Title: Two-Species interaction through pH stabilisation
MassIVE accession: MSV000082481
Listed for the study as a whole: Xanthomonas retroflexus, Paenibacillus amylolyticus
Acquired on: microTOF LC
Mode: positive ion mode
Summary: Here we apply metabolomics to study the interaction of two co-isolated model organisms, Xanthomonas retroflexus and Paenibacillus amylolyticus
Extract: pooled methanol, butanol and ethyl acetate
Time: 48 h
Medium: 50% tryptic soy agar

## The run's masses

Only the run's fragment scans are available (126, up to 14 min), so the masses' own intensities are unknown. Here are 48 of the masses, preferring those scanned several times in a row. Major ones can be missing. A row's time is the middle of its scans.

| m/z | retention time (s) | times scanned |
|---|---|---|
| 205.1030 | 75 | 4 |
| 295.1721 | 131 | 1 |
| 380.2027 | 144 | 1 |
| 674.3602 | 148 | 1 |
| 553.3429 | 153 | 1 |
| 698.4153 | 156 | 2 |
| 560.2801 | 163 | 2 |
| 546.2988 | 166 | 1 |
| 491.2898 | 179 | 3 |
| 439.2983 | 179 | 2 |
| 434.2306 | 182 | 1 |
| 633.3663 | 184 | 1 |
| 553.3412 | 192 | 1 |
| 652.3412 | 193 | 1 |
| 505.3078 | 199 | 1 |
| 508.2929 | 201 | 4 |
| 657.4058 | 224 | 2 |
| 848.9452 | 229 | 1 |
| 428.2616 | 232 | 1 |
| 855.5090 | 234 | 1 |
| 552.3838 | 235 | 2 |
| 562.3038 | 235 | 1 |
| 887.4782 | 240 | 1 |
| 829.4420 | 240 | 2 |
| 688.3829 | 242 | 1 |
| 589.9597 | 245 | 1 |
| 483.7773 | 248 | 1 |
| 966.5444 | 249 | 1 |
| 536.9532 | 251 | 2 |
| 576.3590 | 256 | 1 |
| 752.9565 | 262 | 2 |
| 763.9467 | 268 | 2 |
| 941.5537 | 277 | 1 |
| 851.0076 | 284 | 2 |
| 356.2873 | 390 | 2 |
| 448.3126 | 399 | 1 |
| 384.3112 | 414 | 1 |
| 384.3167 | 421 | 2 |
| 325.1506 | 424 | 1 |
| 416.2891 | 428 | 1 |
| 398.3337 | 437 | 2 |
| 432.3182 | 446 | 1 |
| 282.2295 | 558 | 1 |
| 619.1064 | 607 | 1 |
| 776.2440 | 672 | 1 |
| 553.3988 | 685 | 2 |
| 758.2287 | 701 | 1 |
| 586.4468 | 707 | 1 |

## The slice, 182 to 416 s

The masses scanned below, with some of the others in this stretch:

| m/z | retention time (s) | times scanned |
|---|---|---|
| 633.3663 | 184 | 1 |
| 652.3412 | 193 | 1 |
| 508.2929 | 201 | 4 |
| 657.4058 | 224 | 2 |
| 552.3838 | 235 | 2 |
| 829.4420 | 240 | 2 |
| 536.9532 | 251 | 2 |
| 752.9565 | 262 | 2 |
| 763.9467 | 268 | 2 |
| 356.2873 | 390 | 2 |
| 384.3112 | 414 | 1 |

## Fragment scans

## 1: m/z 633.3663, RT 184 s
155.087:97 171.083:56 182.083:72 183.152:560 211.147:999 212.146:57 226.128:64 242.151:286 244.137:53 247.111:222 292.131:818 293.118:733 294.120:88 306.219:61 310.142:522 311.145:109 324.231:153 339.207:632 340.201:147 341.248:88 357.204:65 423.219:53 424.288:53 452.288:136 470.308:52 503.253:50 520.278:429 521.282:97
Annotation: C31H49N6O8+; most likely C31H48N6O8 as [M+H]+. No structure assigned. Class: Polypeptides.
Fragment ions:
m/z 155.087 C12H11+
m/z 182.083 C9H12NO3+
m/z 183.152 C10H19N2O+
m/z 211.147 C11H19N2O2+
m/z 212.146 C15H18N+
m/z 226.128 C8H20NO6+
m/z 242.151 C11H20N3O3+
m/z 244.137 C15H18NO2+
m/z 292.131 C14H18N3O4+
m/z 306.219 C17H28N3O2+

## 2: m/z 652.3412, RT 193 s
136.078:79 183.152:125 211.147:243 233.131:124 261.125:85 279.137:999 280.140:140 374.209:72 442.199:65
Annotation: C34H46N5O8+; most likely C34H45N5O8 as [M+H]+. No structure assigned.
Possible structures for C34H45N5O8 [M+H]+ (probability):
CC(C)CC(N)C(=O)N1CCCC1C(=O)NC(Cc1ccc(O)cc1)C(=O)N1CCCC1C(=O)NC(Cc1ccc(O)cc1)C(=O)O (0.46)
CCC(C)C(N)C(=O)N1CCCC1C(=O)NC(Cc1ccc(O)cc1)C(=O)N1CCCC1C(=O)NC(Cc1ccc(O)cc1)C(=O)O (in silico) (0.06)
other (0.48)
Fragment ions:
m/z 136.078 C8H10NO+
m/z 183.152 C10H19N2O+
m/z 261.125 C14H17N2O3+

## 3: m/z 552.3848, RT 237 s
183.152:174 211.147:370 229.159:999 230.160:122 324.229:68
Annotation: C28H50N5O6+; most likely C28H49N5O6 as [M+H]+. No structure assigned. Class: Carboxylic acids and derivatives.
Possible structures for C28H49N5O6 [M+H]+ (probability):
CCC(C)C(N)C(=O)N1CCCC1C(=O)NC(C(=O)N1CCCC1C(=O)NC(C(=O)O)C(C)CC)C(C)CC (in silico) (0.16)
CC(C)CC(N)C(=O)N1CCCC1C(=O)NC(CC(C)C)C(=O)N1CCCC1C(=O)NC(CC(C)C)C(=O)O (0.05)
other (0.79)
Fragment ions:
m/z 183.152 C10H19N2O+
m/z 229.159 C16H21O+

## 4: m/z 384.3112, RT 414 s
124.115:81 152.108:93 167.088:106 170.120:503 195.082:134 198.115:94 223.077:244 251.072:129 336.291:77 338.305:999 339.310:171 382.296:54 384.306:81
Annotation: Composition C22H42NO4+; not identified further. Class: Carboxylic acids and derivatives.
Fragment ions:
m/z 152.108 C9H14NO+
m/z 167.088 C13H11+
m/z 170.120 C9H16NO2+
m/z 198.115 C10H16NO3+
m/z 336.291 C21H38NO2+ (loss of CH4O2)
m/z 338.305 C21H40NO2+ (loss of CH2O2)

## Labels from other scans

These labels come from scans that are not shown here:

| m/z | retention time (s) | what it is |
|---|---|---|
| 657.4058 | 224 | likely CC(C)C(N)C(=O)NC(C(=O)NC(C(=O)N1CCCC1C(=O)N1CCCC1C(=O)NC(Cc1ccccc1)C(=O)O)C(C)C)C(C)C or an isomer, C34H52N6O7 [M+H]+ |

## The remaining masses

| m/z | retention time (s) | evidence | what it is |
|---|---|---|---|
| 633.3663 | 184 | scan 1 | probably C31H48N6O8 [M+H]+ |
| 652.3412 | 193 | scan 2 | probably C34H45N5O8 [M+H]+ |
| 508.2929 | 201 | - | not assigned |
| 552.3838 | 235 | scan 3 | probably C28H49N5O6 [M+H]+ |
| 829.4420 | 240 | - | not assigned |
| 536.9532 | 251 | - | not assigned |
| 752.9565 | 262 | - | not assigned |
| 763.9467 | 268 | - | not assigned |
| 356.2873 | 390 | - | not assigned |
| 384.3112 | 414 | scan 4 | C22H42NO4+ |